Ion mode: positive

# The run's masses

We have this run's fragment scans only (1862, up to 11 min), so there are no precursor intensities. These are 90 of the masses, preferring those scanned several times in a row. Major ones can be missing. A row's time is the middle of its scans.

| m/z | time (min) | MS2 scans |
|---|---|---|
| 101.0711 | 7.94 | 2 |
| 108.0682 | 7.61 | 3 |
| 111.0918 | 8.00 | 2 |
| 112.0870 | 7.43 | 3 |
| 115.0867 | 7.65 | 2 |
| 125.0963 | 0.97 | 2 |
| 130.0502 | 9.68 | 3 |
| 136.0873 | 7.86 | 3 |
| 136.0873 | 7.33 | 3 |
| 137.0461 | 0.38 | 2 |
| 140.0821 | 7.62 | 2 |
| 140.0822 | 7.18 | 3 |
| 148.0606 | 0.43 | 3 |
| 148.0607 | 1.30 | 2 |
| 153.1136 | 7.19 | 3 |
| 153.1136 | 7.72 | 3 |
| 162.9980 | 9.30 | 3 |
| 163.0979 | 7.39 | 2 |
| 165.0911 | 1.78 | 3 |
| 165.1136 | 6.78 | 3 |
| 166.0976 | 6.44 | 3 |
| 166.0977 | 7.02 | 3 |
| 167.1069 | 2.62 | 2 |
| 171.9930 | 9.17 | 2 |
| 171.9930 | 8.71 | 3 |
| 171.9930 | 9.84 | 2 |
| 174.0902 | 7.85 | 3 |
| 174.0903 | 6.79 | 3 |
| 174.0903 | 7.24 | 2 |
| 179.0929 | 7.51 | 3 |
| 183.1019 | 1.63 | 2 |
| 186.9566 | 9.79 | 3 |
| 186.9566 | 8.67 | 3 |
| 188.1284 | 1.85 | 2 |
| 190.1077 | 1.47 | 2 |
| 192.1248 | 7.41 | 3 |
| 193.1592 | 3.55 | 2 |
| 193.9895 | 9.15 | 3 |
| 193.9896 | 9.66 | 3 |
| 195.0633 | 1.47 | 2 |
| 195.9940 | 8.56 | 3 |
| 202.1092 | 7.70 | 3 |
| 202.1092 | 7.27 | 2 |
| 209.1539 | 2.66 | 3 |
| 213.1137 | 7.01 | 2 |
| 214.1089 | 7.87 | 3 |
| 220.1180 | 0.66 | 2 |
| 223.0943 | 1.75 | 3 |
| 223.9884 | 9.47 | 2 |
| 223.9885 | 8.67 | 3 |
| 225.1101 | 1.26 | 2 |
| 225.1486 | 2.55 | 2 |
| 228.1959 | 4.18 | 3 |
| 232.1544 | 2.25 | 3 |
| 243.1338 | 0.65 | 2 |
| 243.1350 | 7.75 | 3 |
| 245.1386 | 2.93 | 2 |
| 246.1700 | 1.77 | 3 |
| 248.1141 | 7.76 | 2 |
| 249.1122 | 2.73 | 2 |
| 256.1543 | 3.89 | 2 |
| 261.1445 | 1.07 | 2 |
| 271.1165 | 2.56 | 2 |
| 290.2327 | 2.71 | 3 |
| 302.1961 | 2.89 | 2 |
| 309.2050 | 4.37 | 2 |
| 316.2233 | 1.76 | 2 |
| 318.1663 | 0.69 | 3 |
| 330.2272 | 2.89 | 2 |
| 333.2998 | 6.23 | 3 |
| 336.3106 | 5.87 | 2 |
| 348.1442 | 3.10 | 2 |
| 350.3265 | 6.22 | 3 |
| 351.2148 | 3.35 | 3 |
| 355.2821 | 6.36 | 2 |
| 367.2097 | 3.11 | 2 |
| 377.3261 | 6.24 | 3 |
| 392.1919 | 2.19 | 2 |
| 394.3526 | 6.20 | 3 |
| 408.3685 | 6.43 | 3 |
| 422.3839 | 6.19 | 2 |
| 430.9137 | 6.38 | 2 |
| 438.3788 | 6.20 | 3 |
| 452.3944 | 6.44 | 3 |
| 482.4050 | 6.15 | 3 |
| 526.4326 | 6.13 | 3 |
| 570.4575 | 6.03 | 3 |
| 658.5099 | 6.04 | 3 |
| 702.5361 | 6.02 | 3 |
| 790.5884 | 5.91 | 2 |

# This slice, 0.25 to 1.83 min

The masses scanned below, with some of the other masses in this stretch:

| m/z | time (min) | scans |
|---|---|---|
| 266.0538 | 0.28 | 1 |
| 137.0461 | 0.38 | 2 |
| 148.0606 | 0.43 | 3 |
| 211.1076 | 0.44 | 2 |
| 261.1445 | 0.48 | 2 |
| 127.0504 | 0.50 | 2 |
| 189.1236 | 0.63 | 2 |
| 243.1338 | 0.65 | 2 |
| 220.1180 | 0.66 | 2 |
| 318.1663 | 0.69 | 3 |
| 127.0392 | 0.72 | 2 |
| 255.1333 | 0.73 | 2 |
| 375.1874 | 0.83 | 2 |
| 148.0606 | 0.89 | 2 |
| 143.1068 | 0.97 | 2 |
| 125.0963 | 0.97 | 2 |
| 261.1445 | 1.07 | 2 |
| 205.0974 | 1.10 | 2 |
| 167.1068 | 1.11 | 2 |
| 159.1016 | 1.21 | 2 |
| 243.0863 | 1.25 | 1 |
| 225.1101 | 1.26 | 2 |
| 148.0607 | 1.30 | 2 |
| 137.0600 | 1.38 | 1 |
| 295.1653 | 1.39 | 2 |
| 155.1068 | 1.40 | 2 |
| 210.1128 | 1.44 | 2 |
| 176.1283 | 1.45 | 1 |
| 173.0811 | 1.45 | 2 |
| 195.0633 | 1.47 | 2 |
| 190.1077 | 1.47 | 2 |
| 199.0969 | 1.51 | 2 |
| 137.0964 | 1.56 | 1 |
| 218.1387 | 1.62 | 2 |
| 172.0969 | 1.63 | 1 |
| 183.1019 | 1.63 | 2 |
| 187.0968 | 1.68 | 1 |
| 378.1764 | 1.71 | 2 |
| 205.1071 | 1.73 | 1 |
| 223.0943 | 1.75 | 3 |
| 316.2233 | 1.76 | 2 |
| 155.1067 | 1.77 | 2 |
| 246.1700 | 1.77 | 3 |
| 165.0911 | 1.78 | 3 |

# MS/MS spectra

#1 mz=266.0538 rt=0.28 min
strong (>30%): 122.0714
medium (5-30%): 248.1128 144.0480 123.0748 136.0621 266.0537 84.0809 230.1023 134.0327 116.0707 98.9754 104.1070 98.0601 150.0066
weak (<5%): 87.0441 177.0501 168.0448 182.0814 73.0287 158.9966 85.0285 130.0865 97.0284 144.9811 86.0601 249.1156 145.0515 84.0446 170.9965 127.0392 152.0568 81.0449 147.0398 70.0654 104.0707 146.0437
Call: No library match. No formula scored well. Low-mass fragments fit 136.0621 C5H6N5+, 122.0714 C6H8N3+, 116.0707 C5H10NO2+, 98.0601 C5H8NO+, 84.0809 C5H10N+.

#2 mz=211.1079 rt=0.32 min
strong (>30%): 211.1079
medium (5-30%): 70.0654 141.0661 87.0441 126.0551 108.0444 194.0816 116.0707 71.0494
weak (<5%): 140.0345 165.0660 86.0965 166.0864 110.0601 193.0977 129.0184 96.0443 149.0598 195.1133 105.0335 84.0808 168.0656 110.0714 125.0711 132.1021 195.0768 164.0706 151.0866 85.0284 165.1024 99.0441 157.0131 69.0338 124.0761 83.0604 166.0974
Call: The ion is C10H15N2O3+.
Peak formulas, by exact mass: 69.0338 C4H5O+; 70.0654 C4H8N+; 71.0494 C4H7O+; 83.0604 C4H7N2+; 84.0808 C5H10N+; 85.0284 C4H5O2+; 86.0965 C5H12N+; 87.0441 C4H7O2+; 96.0443 C5H6NO+; 99.0441 C5H7O2+; 105.0335 C7H5O+; 108.0444 C6H6NO+; 110.0601 C6H8NO+; 116.0707 C5H10NO2+ loss of C5H5NO; 124.0761 C7H10NO+ loss of C3H5NO2; 125.0711 C6H9N2O+ loss of C4H6O2; 126.0551 C6H8NO2+ loss of C4H7NO; 140.0345 C6H6NO3+ loss of C4H9N; 141.0661 C6H9N2O2+ loss of C4H6O; 149.0598 C9H9O2+ loss of CH6N2O; 151.0866 C8H11N2O+ loss of C2H4O2; 164.0706 C9H10NO2+ loss of CH5NO; 165.0660 C8H9N2O2+ loss of C2H6O; 165.1024 C9H13N2O+ loss of CH2O2; 166.0864 C9H12NO2+ loss of CH3NO; 168.0656 C8H10NO3+ loss of C2H5N; 193.0977 C10H13N2O2+ loss of H2O; 194.0816 C10H12NO3+ loss of NH3; 195.0768 C9H11N2O3+ loss of CH4; 211.1079 precursor

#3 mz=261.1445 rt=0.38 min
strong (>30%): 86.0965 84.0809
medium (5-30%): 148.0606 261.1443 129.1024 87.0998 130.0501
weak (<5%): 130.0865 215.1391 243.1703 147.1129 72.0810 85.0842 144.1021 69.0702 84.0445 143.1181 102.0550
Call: C11H20N2O5, seen as [M+H]+. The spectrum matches Leu-Glu, CC(C)CC(N)C(=O)NC(CCC(=O)O)C(=O)O (MSI level 2). A positional isomer or stereoisomer could give the same spectrum.
Peak formulas, by exact mass: 69.0702 C5H9+; 72.0810 C4H10N+; 84.0445 C4H6NO+; 84.0809 C5H10N+; 86.0965 C5H12N+; 102.0550 C4H8NO2+; 129.1024 C6H13N2O+; 130.0501 C5H8NO3+; 130.0865 C6H12NO2+; 143.1181 C7H15N2O+; 147.1129 C6H15N2O2+; 148.0606 C5H10NO4+; 215.1391 C10H19N2O3+ loss of CH2O2; 261.1443 precursor

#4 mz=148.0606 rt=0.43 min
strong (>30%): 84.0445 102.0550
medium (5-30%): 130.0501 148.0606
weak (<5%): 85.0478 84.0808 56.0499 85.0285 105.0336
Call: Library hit: glutamic acid; C5H9NO4; [M+H]+; C(CC(N)C(=O)O)C(=O)O.
Peak formulas, by exact mass: 56.0499 C3H6N+ loss of C2H4O4; 84.0445 C4H6NO+ loss of CH2O2 + H2O; 85.0285 C4H5O2+ loss of CH5NO2; 102.0550 C4H8NO2+ loss of CH2O2; 130.0501 C5H8NO3+ loss of H2O; 148.0606 precursor

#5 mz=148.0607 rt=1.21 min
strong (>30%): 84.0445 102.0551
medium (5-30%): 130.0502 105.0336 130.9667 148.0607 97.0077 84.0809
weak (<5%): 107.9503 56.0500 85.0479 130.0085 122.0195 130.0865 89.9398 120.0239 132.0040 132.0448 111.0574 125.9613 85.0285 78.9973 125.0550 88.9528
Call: glutamic acid, NC(CCC(=O)O)C(=O)O; C5H9NO4, [M+H]+. No standard was run. Likely class: Carboxylic acids and derivatives.
Possible structures for C5H9NO4 [M+H]+ (probability): glutamic acid, NC(CCC(=O)O)C(=O)O: 0.92; something else: 0.08
Peak formulas, by exact mass: 56.0500 C3H6N+ loss of C2H4O4; 84.0445 C4H6NO+ loss of CH2O2 + H2O; 102.0551 C4H8NO2+ loss of CH2O2; 130.0502 C5H8NO3+ loss of H2O; 148.0607 precursor

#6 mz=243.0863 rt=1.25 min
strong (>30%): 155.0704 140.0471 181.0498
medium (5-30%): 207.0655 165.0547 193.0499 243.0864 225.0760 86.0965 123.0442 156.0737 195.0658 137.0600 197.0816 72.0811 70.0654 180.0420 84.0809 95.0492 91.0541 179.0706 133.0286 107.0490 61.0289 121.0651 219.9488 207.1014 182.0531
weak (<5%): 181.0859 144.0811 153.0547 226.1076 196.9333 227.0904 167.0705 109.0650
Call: Formula only (level 4): C11H14O6, [M+H]+.
Peak formulas, by exact mass: 61.0289 C2H5O2+; 91.0541 C7H7+; 95.0492 C6H7O+; 107.0490 C7H7O+; 109.0650 C7H9O+; 121.0651 C8H9O+; 123.0442 C7H7O2+; 133.0286 C8H5O2+; 137.0600 C8H9O2+; 140.0471 C7H8O3+•; 153.0547 C8H9O3+ loss of C3H6O3; 155.0704 C8H11O3+ loss of C3H4O3; 165.0547 C9H9O3+ loss of C2H6O3; 167.0705 C9H11O3+ loss of C2H4O3; 179.0706 C10H11O3+ loss of CH2O2 + H2O; 181.0498 C9H9O4+ loss of C2H6O2; 181.0859 C10H13O3+ loss of CH2O3; 193.0499 C10H9O4+; 195.0658 C10H11O4+ loss of CH4O2; 197.0816 C10H13O4+ loss of CH2O2; 207.0655 C11H11O4+ loss of 2 H2O; 225.0760 C11H13O5+ loss of H2O; 243.0864 precursor

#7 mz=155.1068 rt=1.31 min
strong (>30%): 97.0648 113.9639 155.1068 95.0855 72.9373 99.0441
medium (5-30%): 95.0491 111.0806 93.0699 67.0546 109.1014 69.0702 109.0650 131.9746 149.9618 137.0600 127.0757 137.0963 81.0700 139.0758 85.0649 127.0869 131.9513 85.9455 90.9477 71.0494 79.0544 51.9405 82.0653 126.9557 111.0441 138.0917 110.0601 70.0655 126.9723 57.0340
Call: C9H15O2+; most likely C9H14O2 as [M+H]+. No structure assigned.
Peak formulas, by exact mass: 57.0340 C3H5O+ loss of C6H10O; 67.0546 C5H7+ loss of C4H8O2; 69.0702 C5H9+ loss of C4H6O2; 71.0494 C4H7O+ loss of C5H8O; 79.0544 C6H7+ loss of C3H8O2; 81.0700 C6H9+ loss of C3H6O2; 85.0649 C5H9O+ loss of C4H6O; 93.0699 C7H9+ loss of C2H6O2; 95.0491 C6H7O+ loss of C3H8O; 95.0855 C7H11+ loss of C2H4O2; 97.0648 C6H9O+ loss of C3H6O; 99.0441 C5H7O2+ loss of C4H8; 109.0650 C7H9O+ loss of C2H6O; 109.1014 C8H13+ loss of CH2O2; 111.0441 C6H7O2+ loss of C3H8; 111.0806 C7H11O+ loss of C2H4O; 127.0757 C7H11O2+ loss of C2H4; 137.0963 C9H13O+ loss of H2O; 139.0758 C8H11O2+ loss of CH4; 155.1068 precursor

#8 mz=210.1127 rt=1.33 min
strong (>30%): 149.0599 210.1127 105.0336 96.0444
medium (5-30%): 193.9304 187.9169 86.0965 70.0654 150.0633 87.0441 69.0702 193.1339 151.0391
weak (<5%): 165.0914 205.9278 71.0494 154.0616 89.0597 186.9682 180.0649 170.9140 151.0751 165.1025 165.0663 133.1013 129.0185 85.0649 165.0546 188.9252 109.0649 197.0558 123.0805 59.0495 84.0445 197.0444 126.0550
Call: The ion is C11H16NO3+.
Possible structures for C11H15NO3 [M+H]+ (probability): N,N-bis(2-hydroxyethyl)benzamide, O=C(c1ccccc1)N(CCO)CCO: 0.22; something else: 0.78
Peak formulas, by exact mass: 69.0702 C5H9+; 70.0654 C4H8N+; 71.0494 C4H7O+; 86.0965 C5H12N+; 87.0441 C4H7O2+; 96.0444 C5H6NO+; 105.0336 C7H5O+; 149.0599 C9H9O2+ loss of C2H7NO; 151.0391 C8H7O3+ loss of C3H9N; 165.0914 C10H13O2+ loss of CH3NO; 180.0649 C9H10NO3+ loss of C2H6; 210.1127 precursor

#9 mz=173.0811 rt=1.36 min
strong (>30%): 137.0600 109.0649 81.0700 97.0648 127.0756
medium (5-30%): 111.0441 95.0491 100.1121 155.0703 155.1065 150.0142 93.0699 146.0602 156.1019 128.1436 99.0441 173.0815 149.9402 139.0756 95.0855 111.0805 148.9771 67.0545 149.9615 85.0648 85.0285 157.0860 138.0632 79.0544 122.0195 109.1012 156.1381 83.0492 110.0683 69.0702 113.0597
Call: The ion is C8H13O4+.
Peak formulas, by exact mass: 67.0545 C5H7+; 69.0702 C5H9+; 79.0544 C6H7+ loss of C2H6O4; 81.0700 C6H9+ loss of C2H4O4; 83.0492 C5H7O+ loss of C3H6O3; 85.0285 C4H5O2+ loss of C4H8O2; 85.0648 C5H9O+ loss of C3H4O3; 93.0699 C7H9+ loss of CH4O4; 95.0491 C6H7O+ loss of C2H6O3; 95.0855 C7H11+ loss of CH2O4; 97.0648 C6H9O+ loss of C2H4O3; 99.0441 C5H7O2+ loss of C3H6O2; 109.0649 C7H9O+ loss of CH2O2 + H2O; 111.0441 C6H7O2+ loss of C2H6O2; 111.0805 C7H11O+ loss of CH2O3; 113.0597 C6H9O2+ loss of C2H4O2; 127.0756 C7H11O2+ loss of CH2O2; 137.0600 C8H9O2+ loss of 2 H2O; 155.0703 C8H11O3+ loss of H2O; 173.0815 precursor

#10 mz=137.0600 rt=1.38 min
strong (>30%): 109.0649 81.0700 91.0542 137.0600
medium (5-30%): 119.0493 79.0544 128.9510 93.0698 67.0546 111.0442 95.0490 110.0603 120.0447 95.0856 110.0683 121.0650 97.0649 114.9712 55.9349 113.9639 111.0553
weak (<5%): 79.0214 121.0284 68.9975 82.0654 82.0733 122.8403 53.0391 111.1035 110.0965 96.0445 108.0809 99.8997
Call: The ion is C8H9O2+.
Peak formulas, by exact mass: 67.0546 C5H7+ loss of C3H2O2; 68.9975 C3HO2+ loss of C5H8; 79.0544 C6H7+ loss of C2H2O2; 81.0700 C6H9+ loss of C2O2; 91.0542 C7H7+ loss of CH2O2; 93.0698 C7H9+ loss of CO2; 95.0490 C6H7O+ loss of C2H2O; 109.0649 C7H9O+ loss of CO; 111.0442 C6H7O2+ loss of C2H2; 119.0493 C8H7O+ loss of H2O; 121.0284 C7H5O2+ loss of CH4; 137.0600 precursor

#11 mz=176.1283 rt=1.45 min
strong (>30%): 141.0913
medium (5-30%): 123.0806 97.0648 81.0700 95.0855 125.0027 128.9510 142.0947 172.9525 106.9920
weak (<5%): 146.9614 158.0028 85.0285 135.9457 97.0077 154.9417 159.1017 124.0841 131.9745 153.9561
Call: C8H18NO3+; most likely C8H14O3 as [M+NH4]+. No structure assigned.
Possible structures for C8H14O3 [M+NH4]+ (probability): 5-ethyl-5-[(1R)-1-hydroxyethyl]oxolan-2-one, CCC1(C(C)O)CCC(=O)O1: 0.05; 4-ethyl-5-oxohexanoic acid, CCC(CCC(=O)O)C(C)=O: 0.05; 6-(1-hydroxyethyl)-5-methyloxan-2-one, CC(O)C1OC(=O)CCC1C: 0.04; something else: 0.86
Peak formulas, by exact mass: 81.0700 C6H9+; 85.0285 C4H5O2+; 95.0855 C7H11+; 97.0648 C6H9O+; 123.0806 C8H11O+ loss of 2 H2O + NH3; 141.0913 C8H13O2+ loss of H2O + NH3

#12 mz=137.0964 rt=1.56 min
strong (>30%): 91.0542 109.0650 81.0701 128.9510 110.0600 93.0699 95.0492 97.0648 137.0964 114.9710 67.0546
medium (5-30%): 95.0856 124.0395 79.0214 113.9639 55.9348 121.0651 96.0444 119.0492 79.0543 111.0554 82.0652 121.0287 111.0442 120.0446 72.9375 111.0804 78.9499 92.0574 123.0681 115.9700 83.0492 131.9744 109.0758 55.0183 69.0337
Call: The ion is C9H13O+.
Possible structures for C9H12O [M+H]+ (probability): 3-phenyl-1-propanol, OCCCc1ccccc1: 0.06; 1-Phenyl-1-propanol, CCC(O)c1ccccc1: 0.04; something else: 0.90
Peak formulas, by exact mass: 55.0183 C3H3O+ loss of C6H10; 67.0546 C5H7+ loss of C4H6O; 69.0337 C4H5O+ loss of C5H8; 79.0543 C6H7+ loss of C3H6O; 81.0701 C6H9+ loss of C3H4O; 83.0492 C5H7O+ loss of C4H6; 91.0542 C7H7+ loss of C2H6O; 93.0699 C7H9+ loss of C2H4O; 95.0492 C6H7O+ loss of C3H6; 95.0856 C7H11+ loss of C2H2O; 97.0648 C6H9O+ loss of C3H4; 109.0650 C7H9O+ loss of C2H4; 111.0804 C7H11O+ loss of C2H2; 121.0651 C8H9O+ loss of CH4; 137.0964 precursor

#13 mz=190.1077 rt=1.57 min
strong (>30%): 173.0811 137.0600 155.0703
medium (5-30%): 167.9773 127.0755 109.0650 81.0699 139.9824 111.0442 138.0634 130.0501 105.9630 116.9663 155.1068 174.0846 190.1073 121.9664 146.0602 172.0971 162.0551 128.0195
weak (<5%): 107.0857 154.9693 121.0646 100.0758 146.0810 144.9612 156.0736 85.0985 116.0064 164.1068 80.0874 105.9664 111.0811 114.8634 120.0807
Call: C8H16NO4+; most likely C8H12O4 as [M+NH4]+. No structure assigned.
Peak formulas, by exact mass: 81.0699 C6H9+; 109.0650 C7H9O+; 111.0442 C6H7O2+; 127.0755 C7H11O2+ loss of CH5NO2; 137.0600 C8H9O2+ loss of 2 H2O + NH3; 155.0703 C8H11O3+ loss of H2O + NH3; 172.0971 C8H14NO3+ loss of H2O; 173.0811 C8H13O4+ loss of NH3; 190.1073 precursor

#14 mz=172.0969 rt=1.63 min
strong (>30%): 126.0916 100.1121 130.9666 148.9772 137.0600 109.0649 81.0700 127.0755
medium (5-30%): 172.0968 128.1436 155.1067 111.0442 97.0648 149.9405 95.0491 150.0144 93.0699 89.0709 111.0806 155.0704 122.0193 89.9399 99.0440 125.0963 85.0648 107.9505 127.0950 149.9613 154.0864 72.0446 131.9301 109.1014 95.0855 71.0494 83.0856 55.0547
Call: The ion is C8H14NO3+.
Peak formulas, by exact mass: 55.0547 C4H7+; 71.0494 C4H7O+; 72.0446 C3H6NO+; 81.0700 C6H9+ loss of C2H5NO3; 83.0856 C6H11+ loss of C2H3NO3; 85.0648 C5H9O+ loss of C3H5NO2; 93.0699 C7H9+ loss of CH5NO3; 95.0491 C6H7O+ loss of C2H7NO2; 95.0855 C7H11+ loss of CH3NO3; 97.0648 C6H9O+ loss of C2H5NO2; 99.0440 C5H7O2+ loss of C3H7NO; 100.1121 C6H14N+ loss of C2O3; 109.0649 C7H9O+ loss of CH5NO2; 111.0442 C6H7O2+ loss of C2H7NO; 111.0806 C7H11O+ loss of CH3NO2; 126.0916 C7H12NO+ loss of CH2O2; 127.0755 C7H11O2+ loss of CH3NO; 137.0600 C8H9O2+ loss of H2O + NH3; 154.0864 C8H12NO2+ loss of H2O; 155.0704 C8H11O3+ loss of NH3; 172.0968 precursor

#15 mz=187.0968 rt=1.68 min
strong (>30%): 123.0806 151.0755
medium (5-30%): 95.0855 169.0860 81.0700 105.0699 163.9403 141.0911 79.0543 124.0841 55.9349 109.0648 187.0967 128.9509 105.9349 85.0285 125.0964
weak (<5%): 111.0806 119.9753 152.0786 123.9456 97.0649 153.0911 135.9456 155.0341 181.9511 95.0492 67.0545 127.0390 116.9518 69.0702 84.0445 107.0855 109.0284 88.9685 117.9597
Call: The ion is C9H15O4+.
Peak formulas, by exact mass: 79.0543 C6H7+; 81.0700 C6H9+; 85.0285 C4H5O2+; 95.0855 C7H11+ loss of C2H4O4; 97.0649 C6H9O+ loss of C3H6O3; 105.0699 C8H9+; 109.0648 C7H9O+ loss of C2H6O3; 111.0806 C7H11O+ loss of C2H4O3; 123.0806 C8H11O+ loss of CH2O2 + H2O; 125.0964 C8H13O+ loss of CH2O3; 141.0911 C8H13O2+ loss of CH2O2; 151.0755 C9H11O2+ loss of 2 H2O; 169.0860 C9H13O3+ loss of H2O; 187.0967 precursor

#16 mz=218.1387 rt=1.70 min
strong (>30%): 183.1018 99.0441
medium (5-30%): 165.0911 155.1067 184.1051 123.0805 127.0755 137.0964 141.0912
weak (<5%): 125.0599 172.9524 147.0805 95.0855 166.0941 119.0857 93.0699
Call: C10H20NO4+; most likely C10H16O4 as [M+NH4]+. No structure assigned.
Possible structures for C10H16O4 [M+NH4]+ (probability): 6,9-dioxo-decanoic acid, CC(=O)CCC(=O)CCCCC(=O)O: 0.18; something else: 0.82
Peak formulas, by exact mass: 99.0441 C5H7O2+; 123.0805 C8H11O+; 125.0599 C7H9O2+; 127.0755 C7H11O2+ loss of C3H9NO2; 137.0964 C9H13O+; 141.0912 C8H13O2+ loss of C2H7NO2; 155.1067 C9H15O2+ loss of CH5NO2; 165.0911 C10H13O2+ loss of 2 H2O + NH3; 183.1018 C10H15O3+ loss of H2O + NH3

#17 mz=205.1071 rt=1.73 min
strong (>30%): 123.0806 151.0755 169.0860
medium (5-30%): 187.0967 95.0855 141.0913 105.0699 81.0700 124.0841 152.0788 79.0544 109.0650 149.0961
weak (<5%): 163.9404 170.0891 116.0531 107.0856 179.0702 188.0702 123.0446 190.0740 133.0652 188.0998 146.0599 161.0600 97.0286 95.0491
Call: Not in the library, but it fragments like Hydroxysebacic acid (O=C(O)CCCCCCC(O)CC(=O)O) offset by -14.0157 = -CH2. So [M+H]+ of C9H16O5. Treat the relationship as a lead only.
Peak formulas, by exact mass: 79.0544 C6H7+; 81.0700 C6H9+; 95.0491 C6H7O+; 95.0855 C7H11+; 105.0699 C8H9+; 109.0650 C7H9O+; 123.0806 C8H11O+; 133.0652 C9H9O+; 141.0913 C8H13O2+ loss of CH2O2 + H2O; 151.0755 C9H11O2+ loss of 3 H2O; 169.0860 C9H13O3+ loss of 2 H2O; 187.0967 C9H15O4+ loss of H2O

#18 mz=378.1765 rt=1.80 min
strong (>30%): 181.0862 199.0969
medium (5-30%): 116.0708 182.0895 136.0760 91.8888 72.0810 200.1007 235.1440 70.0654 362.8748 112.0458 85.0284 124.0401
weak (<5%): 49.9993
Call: The ion is C16H28NO9+.
Peak formulas, by exact mass: 85.0284 C4H5O2+; 181.0862 C10H13O3+; 199.0969 C10H15O4+

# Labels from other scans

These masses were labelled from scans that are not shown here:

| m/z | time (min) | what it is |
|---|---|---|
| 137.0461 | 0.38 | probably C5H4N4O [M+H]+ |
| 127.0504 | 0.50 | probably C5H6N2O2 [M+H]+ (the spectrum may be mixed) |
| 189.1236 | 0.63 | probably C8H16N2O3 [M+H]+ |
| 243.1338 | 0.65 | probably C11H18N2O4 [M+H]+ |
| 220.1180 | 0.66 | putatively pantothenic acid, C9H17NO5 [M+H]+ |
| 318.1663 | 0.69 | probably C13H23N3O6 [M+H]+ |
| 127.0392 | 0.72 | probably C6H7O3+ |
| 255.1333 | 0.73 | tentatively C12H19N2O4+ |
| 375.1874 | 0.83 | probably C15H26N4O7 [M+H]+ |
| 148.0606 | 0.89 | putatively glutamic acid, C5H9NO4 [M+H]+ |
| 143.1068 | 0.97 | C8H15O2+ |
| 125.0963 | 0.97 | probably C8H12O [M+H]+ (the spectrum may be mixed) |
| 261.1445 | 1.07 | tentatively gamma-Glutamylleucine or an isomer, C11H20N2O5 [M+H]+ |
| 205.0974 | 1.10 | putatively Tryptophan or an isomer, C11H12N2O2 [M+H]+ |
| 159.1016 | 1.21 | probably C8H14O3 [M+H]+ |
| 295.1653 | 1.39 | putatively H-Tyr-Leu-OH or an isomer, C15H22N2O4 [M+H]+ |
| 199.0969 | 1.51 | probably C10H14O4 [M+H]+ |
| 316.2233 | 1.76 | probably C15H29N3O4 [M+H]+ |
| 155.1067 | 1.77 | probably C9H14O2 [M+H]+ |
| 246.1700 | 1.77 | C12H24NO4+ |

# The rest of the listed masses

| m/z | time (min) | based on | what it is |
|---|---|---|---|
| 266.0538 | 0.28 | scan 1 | unknown |
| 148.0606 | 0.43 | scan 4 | putatively glutamic acid, C5H9NO4 [M+H]+ |
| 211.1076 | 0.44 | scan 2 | C10H15N2O3+ |
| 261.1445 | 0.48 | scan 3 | putatively Leu-Glu or an isomer, C11H20N2O5 [M+H]+ |
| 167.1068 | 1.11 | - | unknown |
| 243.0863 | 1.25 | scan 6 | probably C11H14O6 [M+H]+ |
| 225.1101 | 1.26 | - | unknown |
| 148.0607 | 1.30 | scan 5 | glutamic acid, C5H9NO4 [M+H]+ |
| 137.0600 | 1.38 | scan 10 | C8H9O2+ |
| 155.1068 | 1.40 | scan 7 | probably C9H14O2 [M+H]+ |
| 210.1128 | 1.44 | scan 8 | C11H16NO3+ |
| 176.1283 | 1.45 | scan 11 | probably C8H14O3 [M+NH4]+ |
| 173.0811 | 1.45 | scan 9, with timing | probably [M+H]+ of the molecule that gives 190.1077 (C8H12O4) |
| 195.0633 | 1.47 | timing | probably [M+Na]+ of the molecule that gives 190.1077 (C8H12O4) |
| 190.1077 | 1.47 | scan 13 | probably C8H12O4 [M+NH4]+ |
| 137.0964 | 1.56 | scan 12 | C9H13O+ |
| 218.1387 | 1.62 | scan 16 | probably C10H16O4 [M+NH4]+ |
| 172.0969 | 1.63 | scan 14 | C8H14NO3+ |
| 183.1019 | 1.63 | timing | probably [M+H-H2O]+ of the molecule that gives 218.1387 (C10H16O4) |
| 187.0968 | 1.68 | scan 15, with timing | probably [M+H-H2O]+ of the molecule that gives 205.1071 (C9H16O5) |
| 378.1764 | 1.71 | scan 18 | C16H28NO9+ |
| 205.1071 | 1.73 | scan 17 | probably C9H16O5 [M+H]+ |
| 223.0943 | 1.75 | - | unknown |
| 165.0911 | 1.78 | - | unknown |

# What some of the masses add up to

- At 1.47 min, 3 masses probably come from one molecule, C8H12O4: 190.1077 [M+NH4]+, 173.0811 [M+H]+ and 195.0633 [M+Na]+.
- At 1.62 min, 2 masses probably come from one molecule, C10H16O4: 218.1387 [M+NH4]+ and 183.1019 [M+H-H2O]+.
- At 1.73 min, 2 masses probably come from one molecule, C9H16O5: 205.1071 [M+H]+ and 187.0968 [M+H-H2O]+.